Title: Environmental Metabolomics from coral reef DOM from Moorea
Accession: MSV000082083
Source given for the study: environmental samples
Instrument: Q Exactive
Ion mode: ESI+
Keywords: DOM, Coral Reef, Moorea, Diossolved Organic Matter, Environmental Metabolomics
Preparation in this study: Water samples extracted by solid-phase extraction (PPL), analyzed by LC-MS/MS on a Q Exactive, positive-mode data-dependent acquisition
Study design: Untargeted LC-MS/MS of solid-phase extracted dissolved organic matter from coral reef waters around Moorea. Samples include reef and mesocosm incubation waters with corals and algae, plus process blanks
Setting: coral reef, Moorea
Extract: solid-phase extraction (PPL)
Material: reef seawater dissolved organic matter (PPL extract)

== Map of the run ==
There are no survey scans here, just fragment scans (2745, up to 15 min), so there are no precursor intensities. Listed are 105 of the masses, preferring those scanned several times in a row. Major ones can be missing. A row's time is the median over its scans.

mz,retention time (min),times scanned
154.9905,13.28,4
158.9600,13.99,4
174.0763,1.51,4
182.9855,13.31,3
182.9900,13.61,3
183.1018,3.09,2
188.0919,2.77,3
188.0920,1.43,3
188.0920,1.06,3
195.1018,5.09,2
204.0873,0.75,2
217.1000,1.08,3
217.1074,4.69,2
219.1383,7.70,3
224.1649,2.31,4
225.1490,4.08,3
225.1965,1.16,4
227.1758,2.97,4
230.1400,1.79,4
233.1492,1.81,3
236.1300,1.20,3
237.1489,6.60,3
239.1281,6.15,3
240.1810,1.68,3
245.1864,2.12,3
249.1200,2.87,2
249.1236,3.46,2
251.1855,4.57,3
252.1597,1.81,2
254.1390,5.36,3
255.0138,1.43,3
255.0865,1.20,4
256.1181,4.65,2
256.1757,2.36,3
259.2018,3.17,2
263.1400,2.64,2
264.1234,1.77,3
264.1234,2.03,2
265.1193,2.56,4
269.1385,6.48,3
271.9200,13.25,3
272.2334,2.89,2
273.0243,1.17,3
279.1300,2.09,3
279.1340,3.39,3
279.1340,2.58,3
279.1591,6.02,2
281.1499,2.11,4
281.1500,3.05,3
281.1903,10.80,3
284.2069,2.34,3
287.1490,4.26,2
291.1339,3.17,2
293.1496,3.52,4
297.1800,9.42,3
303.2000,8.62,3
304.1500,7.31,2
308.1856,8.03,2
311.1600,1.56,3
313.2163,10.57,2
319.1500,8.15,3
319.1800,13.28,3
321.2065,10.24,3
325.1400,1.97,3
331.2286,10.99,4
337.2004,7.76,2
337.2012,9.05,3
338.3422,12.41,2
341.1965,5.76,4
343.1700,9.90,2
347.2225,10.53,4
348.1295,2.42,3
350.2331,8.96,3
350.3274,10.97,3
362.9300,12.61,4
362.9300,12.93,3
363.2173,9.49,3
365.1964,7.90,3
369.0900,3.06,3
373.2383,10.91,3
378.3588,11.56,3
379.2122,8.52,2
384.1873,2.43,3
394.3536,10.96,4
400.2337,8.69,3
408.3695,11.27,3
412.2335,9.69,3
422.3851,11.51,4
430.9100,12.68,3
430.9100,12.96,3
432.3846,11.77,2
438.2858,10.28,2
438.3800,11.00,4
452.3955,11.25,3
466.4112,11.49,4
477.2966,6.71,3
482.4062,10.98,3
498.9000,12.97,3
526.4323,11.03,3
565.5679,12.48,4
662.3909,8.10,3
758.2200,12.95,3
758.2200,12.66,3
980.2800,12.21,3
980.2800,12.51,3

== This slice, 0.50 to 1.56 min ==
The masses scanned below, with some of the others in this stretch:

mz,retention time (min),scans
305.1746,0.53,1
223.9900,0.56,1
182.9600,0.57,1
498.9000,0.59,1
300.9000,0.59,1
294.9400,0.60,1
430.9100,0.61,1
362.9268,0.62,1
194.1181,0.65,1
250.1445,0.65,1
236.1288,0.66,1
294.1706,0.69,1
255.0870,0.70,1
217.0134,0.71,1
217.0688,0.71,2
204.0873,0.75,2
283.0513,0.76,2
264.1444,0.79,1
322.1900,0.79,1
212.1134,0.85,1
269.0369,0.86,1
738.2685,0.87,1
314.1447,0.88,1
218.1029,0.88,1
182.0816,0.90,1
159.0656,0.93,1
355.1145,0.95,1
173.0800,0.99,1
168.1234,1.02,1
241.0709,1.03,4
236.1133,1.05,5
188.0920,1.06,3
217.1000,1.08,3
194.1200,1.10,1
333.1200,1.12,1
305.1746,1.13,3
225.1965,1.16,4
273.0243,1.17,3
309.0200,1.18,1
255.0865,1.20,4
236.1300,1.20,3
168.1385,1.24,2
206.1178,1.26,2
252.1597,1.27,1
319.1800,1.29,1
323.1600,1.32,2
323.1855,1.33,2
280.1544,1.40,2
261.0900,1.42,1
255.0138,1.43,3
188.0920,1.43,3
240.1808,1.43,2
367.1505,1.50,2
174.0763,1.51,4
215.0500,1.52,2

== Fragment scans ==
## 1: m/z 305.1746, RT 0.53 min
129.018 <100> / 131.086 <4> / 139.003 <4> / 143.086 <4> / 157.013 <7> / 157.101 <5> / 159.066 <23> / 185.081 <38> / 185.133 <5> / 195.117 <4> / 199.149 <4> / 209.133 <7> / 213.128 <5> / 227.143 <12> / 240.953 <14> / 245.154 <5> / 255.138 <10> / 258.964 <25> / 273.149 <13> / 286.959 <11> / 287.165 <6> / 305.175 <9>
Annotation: Ion formula probably C18H25O4+. Another ion of the same compound would help confirm this.
Assigned peaks:
129.018: C5H5O4+ (loss of C13H20)
143.086: C11H11+ (loss of C7H14O4)
157.101: C12H13+ (loss of C6H12O4)
159.066: C7H11O4+ (loss of C11H14)
185.081: C9H13O4+ (loss of C9H12)
185.133: C14H17+ (loss of C4H8O4)
199.149: C15H19+ (loss of C3H6O4)
209.133: C16H17+
213.128: C15H17O+ (loss of C3H8O3)
227.143: C16H19O+ (loss of C2H6O3)
245.154: C16H21O2+ (loss of C2H4O2)
255.138: C17H19O2+
273.149: C17H21O3+ (loss of CH4O)
287.165: C18H23O3+ (loss of H2O)
305.175: precursor

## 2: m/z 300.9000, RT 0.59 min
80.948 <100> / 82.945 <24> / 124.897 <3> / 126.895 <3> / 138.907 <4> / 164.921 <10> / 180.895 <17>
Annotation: Reads as inorganic or metal-containing ion.

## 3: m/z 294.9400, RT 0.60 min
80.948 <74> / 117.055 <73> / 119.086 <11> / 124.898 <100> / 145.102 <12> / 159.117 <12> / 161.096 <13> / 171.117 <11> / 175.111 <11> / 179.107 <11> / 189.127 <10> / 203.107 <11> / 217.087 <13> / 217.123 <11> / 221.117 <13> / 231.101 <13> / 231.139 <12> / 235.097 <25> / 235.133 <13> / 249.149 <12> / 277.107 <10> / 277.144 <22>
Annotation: Reads as salt cluster ion. This scan alone may not settle the call.

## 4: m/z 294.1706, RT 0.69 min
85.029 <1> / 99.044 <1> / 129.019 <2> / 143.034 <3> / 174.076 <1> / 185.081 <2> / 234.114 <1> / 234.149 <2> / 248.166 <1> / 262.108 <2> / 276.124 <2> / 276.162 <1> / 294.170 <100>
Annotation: Ion formula probably C16H24NO4+.
Assigned peaks:
85.029: C4H5O2+
99.044: C5H7O2+ (loss of C11H17NO2)
129.019: C5H5O4+ (loss of C11H19N)
143.034: C6H7O4+ (loss of C10H17N)
174.076: C7H12NO4+ (loss of C9H12)
185.081: C9H13O4+ (loss of C7H11N)
234.114: C13H16NO3+ (loss of C3H8O)
234.149: C14H20NO2+ (loss of C2H4O2)
248.166: C15H22NO2+ (loss of CH2O2)
294.170: precursor

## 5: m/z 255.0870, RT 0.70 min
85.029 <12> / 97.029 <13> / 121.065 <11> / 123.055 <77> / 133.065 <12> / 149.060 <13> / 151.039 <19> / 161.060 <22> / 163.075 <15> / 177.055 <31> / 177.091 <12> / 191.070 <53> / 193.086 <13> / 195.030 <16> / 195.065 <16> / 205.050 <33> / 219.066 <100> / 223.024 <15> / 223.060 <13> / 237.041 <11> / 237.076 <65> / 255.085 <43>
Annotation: Ion C12H15O6+, likely [M+H]+ of C12H14O6; structure open.
Assigned peaks:
85.029: C4H5O2+ (loss of C8H10O4)
97.029: C5H5O2+ (loss of C7H10O4)
121.065: C8H9O+ (loss of C4H6O5)
133.065: C9H9O+ (loss of C3H6O5)
149.060: C9H9O2+ (loss of C3H6O4)
151.039: C8H7O3+ (loss of C4H8O3)
161.060: C10H9O2+ (loss of C2H6O4)
163.075: C10H11O2+ (loss of C2H4O4)
177.055: C10H9O3+ (loss of C2H6O3)
177.091: C11H13O2+ (loss of CH2O4)
191.070: C11H11O3+ (loss of CH2O2 + H2O)
193.086: C11H13O3+ (loss of CH2O3)
195.030: C9H7O5+ (loss of C3H8O)
195.065: C10H11O4+ (loss of C2H4O2)
205.050: C11H9O4+
219.066: C12H11O4+ (loss of 2 H2O)
223.060: C11H11O5+ (loss of CH4O)
237.076: C12H13O5+ (loss of H2O)
255.085: precursor

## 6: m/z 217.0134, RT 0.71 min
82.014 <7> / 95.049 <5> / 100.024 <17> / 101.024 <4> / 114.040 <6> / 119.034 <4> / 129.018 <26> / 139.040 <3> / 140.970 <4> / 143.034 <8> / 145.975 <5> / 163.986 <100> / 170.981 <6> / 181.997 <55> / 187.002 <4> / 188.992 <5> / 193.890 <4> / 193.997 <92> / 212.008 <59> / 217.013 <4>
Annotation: By mass alone: 143.034 C6H7O4+. No confident formula. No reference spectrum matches.

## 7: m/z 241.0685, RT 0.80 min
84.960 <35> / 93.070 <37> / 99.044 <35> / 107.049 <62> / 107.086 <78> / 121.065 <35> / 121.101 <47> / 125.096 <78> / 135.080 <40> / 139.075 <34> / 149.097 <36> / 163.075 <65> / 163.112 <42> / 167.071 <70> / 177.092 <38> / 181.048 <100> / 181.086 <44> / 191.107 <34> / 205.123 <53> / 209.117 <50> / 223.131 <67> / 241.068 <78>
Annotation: Ion C9H14NaO6+, likely [M+Na]+ of C9H14O6; structure open.
Assigned peaks:
93.070: C7H9+ (loss of C2H5NaO6)
99.044: C5H7O2+ (loss of C4H7NaO4)
107.049: C7H7O+
121.065: C8H9O+
139.075: C8H11O2+ (loss of CH3NaO4)
167.071: C9H11O3+
181.048: C7H10NaO4+ (loss of C2H4O2)
241.068: precursor

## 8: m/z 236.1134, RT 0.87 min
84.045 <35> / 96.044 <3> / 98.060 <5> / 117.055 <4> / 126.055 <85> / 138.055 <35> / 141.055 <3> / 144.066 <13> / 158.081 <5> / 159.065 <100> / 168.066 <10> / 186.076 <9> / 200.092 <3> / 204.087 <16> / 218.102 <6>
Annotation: Ion C9H18NO6+, likely [M+H]+ of C9H17NO6; structure open.
Assigned peaks:
84.045: C4H6NO+ (loss of C5H12O5)
98.060: C5H8NO+ (loss of C4H10O5)
126.055: C6H8NO2+
138.055: C7H8NO2+
144.066: C6H10NO3+ (loss of C3H8O3)
158.081: C7H12NO3+ (loss of C2H6O3)
159.065: C7H11O4+ (loss of C2H7NO2)
168.066: C8H10NO3+
186.076: C8H12NO4+
204.087: C8H14NO5+ (loss of CH4O)
218.102: C9H16NO5+ (loss of H2O)

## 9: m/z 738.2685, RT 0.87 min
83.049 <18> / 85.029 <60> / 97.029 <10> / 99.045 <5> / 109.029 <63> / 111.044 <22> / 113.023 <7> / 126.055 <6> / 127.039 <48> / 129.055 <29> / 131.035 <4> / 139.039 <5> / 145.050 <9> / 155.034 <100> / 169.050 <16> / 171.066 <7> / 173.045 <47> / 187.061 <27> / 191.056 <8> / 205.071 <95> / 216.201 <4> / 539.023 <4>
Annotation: Ion C27H48NO22+, likely [M+NH4]+ of C27H44O22; structure open. This scan alone may not settle the call.
Assigned peaks:
83.049: C5H7O+
85.029: C4H5O2+
97.029: C5H5O2+
99.045: C5H7O2+
109.029: C6H5O2+
111.044: C6H7O2+
113.023: C5H5O3+
127.039: C6H7O3+
129.055: C6H9O3+
139.039: C7H7O3+
145.050: C6H9O4+
155.034: C7H7O4+
169.050: C8H9O4+
171.066: C8H11O4+
173.045: C7H9O5+
187.061: C8H11O5+
191.056: C7H11O6+
205.071: C8H13O6+

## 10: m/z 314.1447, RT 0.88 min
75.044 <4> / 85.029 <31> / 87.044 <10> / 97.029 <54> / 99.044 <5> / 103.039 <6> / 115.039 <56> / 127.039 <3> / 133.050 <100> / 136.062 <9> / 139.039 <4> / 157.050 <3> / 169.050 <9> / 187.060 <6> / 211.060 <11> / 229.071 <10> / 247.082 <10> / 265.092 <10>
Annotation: Ion C11H24NO9+, likely [M+NH4]+ of C11H20O9; structure open. Class: Organooxygen compounds.
Assigned peaks:
85.029: C4H5O2+
87.044: C4H7O2+
97.029: C5H5O2+
99.044: C5H7O2+
103.039: C4H7O3+
115.039: C5H7O3+
133.050: C5H9O4+ (loss of C6H15NO5)
169.050: C8H9O4+
187.060: C8H11O5+
211.060: C10H11O5+
229.071: C10H13O6+
247.082: C10H15O7+
265.092: C10H17O8+

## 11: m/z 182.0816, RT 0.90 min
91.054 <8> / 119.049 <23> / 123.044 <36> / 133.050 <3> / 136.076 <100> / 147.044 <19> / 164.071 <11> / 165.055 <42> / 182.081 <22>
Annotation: C9H11NO3, seen as [M+H]+. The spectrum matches Tyrosine, NC(Cc1ccc(O)cc1)C(=O)O (MSI level 2).
Assigned peaks:
91.054: C7H7+ (loss of C2H5NO3)
119.049: C8H7O+ (loss of CH5NO2)
123.044: C7H7O2+ (loss of C2H5NO)
136.076: C8H10NO+ (loss of CH2O2)
147.044: C9H7O2+ (loss of H2O + NH3)
165.055: C9H9O3+ (loss of NH3)
182.081: precursor

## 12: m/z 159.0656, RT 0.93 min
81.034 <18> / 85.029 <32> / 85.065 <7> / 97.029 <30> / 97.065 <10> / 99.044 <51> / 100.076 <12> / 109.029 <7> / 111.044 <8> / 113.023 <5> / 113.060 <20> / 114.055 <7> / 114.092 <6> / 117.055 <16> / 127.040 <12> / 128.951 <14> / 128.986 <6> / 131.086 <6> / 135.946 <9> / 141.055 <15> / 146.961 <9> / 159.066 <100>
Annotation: Composition C7H11O4+; not identified further.
Assigned peaks:
81.034: C5H5O+ (loss of C2H6O3)
85.029: C4H5O2+ (loss of C3H6O2)
85.065: C5H9O+ (loss of C2H2O3)
97.029: C5H5O2+ (loss of C2H6O2)
97.065: C6H9O+ (loss of CH2O3)
99.044: C5H7O2+ (loss of C2H4O2)
109.029: C6H5O2+
111.044: C6H7O2+ (loss of CH4O2)
113.023: C5H5O3+ (loss of C2H6O)
113.060: C6H9O2+ (loss of CH2O2)
117.055: C5H9O3+ (loss of C2H2O)
141.055: C7H9O3+ (loss of H2O)
159.066: precursor

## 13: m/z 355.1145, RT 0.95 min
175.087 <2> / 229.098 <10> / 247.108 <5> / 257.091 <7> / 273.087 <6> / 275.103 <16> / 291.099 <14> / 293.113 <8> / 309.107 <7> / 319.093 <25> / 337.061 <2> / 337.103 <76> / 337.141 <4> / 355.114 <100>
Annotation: Ion C15H19N2O8+, likely [M+H]+ of C15H18N2O8; structure open.
Assigned peaks:
229.098: C13H13N2O2+ (loss of C2H6O6)
247.108: C13H15N2O3+ (loss of C2H4O5)
257.091: C14H13N2O3+
273.087: C14H13N2O4+
275.103: C14H15N2O4+ (loss of CH4O4)
291.099: C14H15N2O5+ (loss of CH2O2 + H2O)
293.113: C14H17N2O5+ (loss of CH2O3)
319.093: C15H15N2O6+ (loss of 2 H2O)
337.103: C15H17N2O7+ (loss of H2O)
355.114: precursor
Structure candidates for C15H18N2O8 [M+H]+, most likely first:
O=C(O)CCCC(NC=CC1=CC(C(=O)O)=NC(C(=O)O)C1)C(=O)O (in silico) 8%
Nc1c(CC(=O)O)c(N)c(CC(=O)O)c(CC(=O)O)c1CCC(=O)O 4%
Nc1c(CCC(=O)O)c(CC(=O)O)c(N)c(CC(=O)O)c1CC(=O)O 3%
none of these 85%

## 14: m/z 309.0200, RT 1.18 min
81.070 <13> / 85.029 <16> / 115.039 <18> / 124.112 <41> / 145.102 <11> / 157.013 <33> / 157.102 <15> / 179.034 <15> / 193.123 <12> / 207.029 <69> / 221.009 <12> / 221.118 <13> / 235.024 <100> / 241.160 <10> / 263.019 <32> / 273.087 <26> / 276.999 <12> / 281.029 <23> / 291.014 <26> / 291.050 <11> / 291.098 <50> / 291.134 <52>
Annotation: By mass alone: 157.013 C6H5O5+, 115.039 C5H7O3+, 85.029 C4H5O2+, 81.070 C6H9+. No confident formula. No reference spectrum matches.

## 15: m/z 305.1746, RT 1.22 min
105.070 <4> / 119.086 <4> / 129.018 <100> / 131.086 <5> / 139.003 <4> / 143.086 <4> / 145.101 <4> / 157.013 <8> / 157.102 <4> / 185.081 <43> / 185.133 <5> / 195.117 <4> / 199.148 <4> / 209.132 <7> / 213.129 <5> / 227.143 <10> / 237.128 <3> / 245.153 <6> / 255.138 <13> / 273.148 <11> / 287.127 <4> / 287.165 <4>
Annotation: Ion formula probably C18H25O4+. Another ion of the same compound would help confirm this.
Assigned peaks:
105.070: C8H9+
129.018: C5H5O4+ (loss of C13H20)
143.086: C11H11+ (loss of C7H14O4)
157.102: C12H13+ (loss of C6H12O4)
185.081: C9H13O4+ (loss of C9H12)
185.133: C14H17+ (loss of C4H8O4)
195.117: C15H15+
199.148: C15H19+ (loss of C3H6O4)
209.132: C16H17+
213.129: C15H17O+ (loss of C3H8O3)
227.143: C16H19O+ (loss of C2H6O3)
245.153: C16H21O2+ (loss of C2H4O2)
255.138: C17H19O2+
273.148: C17H21O3+ (loss of CH4O)
287.165: C18H23O3+ (loss of H2O)

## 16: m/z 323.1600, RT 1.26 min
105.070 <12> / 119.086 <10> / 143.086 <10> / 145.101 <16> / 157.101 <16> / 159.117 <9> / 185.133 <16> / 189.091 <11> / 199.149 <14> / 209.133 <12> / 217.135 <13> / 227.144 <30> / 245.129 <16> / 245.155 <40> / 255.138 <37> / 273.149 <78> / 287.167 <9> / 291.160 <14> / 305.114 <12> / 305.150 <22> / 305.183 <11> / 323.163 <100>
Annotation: Likely calcium adduct ion: CaC16H29NOS+.

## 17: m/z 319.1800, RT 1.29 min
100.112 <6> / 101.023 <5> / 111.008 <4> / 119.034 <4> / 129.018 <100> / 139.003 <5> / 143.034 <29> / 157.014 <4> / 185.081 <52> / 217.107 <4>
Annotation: By mass alone: 101.023 C4H5O3+, 100.112 C6H14N+. No confident formula. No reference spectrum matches.

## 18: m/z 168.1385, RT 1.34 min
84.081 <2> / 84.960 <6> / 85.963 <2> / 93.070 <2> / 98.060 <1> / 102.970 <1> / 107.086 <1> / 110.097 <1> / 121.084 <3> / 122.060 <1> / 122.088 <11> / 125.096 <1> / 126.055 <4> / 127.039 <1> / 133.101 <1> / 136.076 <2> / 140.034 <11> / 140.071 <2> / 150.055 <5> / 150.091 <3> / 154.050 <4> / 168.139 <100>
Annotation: Ion C10H18NO+, likely [M+H]+ of C10H17NO; structure open.

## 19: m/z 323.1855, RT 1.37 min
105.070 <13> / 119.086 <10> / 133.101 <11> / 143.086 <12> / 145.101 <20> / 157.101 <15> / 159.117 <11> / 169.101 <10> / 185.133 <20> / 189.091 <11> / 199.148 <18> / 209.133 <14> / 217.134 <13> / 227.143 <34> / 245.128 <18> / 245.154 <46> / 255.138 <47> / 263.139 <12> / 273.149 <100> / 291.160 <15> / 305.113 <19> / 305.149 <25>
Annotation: Ion C18H27O5+, likely [M+H]+ of C18H26O5; structure open.
Assigned peaks:
105.070: C8H9+
119.086: C9H11+
133.101: C10H13+ (loss of C8H14O5)
143.086: C11H11+ (loss of C7H16O5)
157.101: C12H13+ (loss of C6H14O5)
159.117: C12H15+ (loss of C6H12O5)
169.101: C13H13+
185.133: C14H17+ (loss of C4H10O5)
189.091: C12H13O2+ (loss of C6H14O3)
199.148: C15H19+ (loss of C3H8O5)
209.133: C16H17+
227.143: C16H19O+
245.154: C16H21O2+ (loss of C2H6O3)
255.138: C17H19O2+
273.149: C17H21O3+
291.160: C17H23O4+ (loss of CH4O)

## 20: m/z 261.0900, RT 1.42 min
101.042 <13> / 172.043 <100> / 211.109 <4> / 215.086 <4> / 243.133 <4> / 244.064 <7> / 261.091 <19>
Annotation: Ion C10H17N2O4S+, likely [M+H]+ of C10H16N2O4S; structure open.
Assigned peaks:
101.042: C5H9S+ (loss of C5H8N2O4)
172.043: C7H10NO2S+ (loss of C3H7NO2)
244.064: C10H14NO4S+ (loss of NH3)
261.091: precursor

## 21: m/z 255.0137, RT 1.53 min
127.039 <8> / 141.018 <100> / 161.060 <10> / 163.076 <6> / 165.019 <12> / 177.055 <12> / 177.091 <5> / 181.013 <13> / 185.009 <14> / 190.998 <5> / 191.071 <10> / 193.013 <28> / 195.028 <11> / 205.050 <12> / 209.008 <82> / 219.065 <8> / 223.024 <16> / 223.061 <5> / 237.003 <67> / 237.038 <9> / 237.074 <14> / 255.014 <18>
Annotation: Composition C10H7O8+; not identified further.
Assigned peaks:
141.018: C6H5O4+ (loss of C4H2O4)
165.019: C8H5O4+ (loss of C2H2O4)
181.013: C8H5O5+ (loss of C2H2O3)
185.009: C7H5O6+ (loss of C3H2O2)
193.013: C9H5O5+ (loss of CH2O3)
209.008: C9H5O6+ (loss of CH2O2)
255.014: precursor

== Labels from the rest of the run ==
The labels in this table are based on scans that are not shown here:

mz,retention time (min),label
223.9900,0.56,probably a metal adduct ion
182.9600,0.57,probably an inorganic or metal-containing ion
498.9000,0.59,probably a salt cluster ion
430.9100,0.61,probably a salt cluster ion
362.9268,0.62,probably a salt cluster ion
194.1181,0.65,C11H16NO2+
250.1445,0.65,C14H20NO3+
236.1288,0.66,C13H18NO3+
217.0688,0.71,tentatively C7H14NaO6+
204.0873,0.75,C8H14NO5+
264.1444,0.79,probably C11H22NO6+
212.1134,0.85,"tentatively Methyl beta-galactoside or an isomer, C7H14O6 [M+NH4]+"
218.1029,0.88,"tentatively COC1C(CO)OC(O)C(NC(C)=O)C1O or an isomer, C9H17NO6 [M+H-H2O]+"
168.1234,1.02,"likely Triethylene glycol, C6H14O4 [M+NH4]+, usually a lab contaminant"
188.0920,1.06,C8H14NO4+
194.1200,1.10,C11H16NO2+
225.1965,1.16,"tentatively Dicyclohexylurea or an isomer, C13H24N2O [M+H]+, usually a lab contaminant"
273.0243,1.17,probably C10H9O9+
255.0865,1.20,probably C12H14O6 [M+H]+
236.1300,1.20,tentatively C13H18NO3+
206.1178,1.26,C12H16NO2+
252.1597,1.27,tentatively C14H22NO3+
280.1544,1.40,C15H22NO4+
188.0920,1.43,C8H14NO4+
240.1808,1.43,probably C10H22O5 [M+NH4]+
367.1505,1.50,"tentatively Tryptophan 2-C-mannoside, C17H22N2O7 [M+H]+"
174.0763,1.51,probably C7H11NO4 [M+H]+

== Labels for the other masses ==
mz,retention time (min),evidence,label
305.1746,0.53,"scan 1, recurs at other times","tentatively C18H25O4+ (perhaps background, or a peak's tail)"
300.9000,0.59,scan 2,probably an inorganic or metal-containing ion
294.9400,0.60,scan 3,probably a salt cluster ion
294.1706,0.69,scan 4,tentatively C16H24NO4+
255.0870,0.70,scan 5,probably C12H14O6 [M+H]+
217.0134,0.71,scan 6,unlabelled
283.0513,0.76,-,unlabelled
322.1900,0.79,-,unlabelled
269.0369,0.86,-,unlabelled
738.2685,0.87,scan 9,probably C27H44O22 [M+NH4]+
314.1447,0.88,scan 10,probably C11H20O9 [M+NH4]+
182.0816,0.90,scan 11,"putatively Tyrosine, C9H11NO3 [M+H]+"
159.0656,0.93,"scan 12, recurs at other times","C7H11O4+ (perhaps background, or a peak's tail)"
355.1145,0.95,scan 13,probably C15H18N2O8 [M+H]+
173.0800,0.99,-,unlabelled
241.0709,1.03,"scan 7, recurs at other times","probably C9H14O6 [M+Na]+ (perhaps background, or a peak's tail)"
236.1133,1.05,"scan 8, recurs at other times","probably C9H17NO6 [M+H]+ (perhaps background, or a peak's tail)"
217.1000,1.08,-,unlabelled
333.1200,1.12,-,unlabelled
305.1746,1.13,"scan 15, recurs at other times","tentatively C18H25O4+ (perhaps background, or a peak's tail)"
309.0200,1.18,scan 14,unlabelled
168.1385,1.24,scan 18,probably C10H17NO [M+H]+
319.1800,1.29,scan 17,unlabelled
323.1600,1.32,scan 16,probably a calcium adduct ion
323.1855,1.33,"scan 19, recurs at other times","probably C18H26O5 [M+H]+ (perhaps background, or a peak's tail)"
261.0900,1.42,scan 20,probably C10H16N2O4S [M+H]+
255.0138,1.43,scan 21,C10H7O8+
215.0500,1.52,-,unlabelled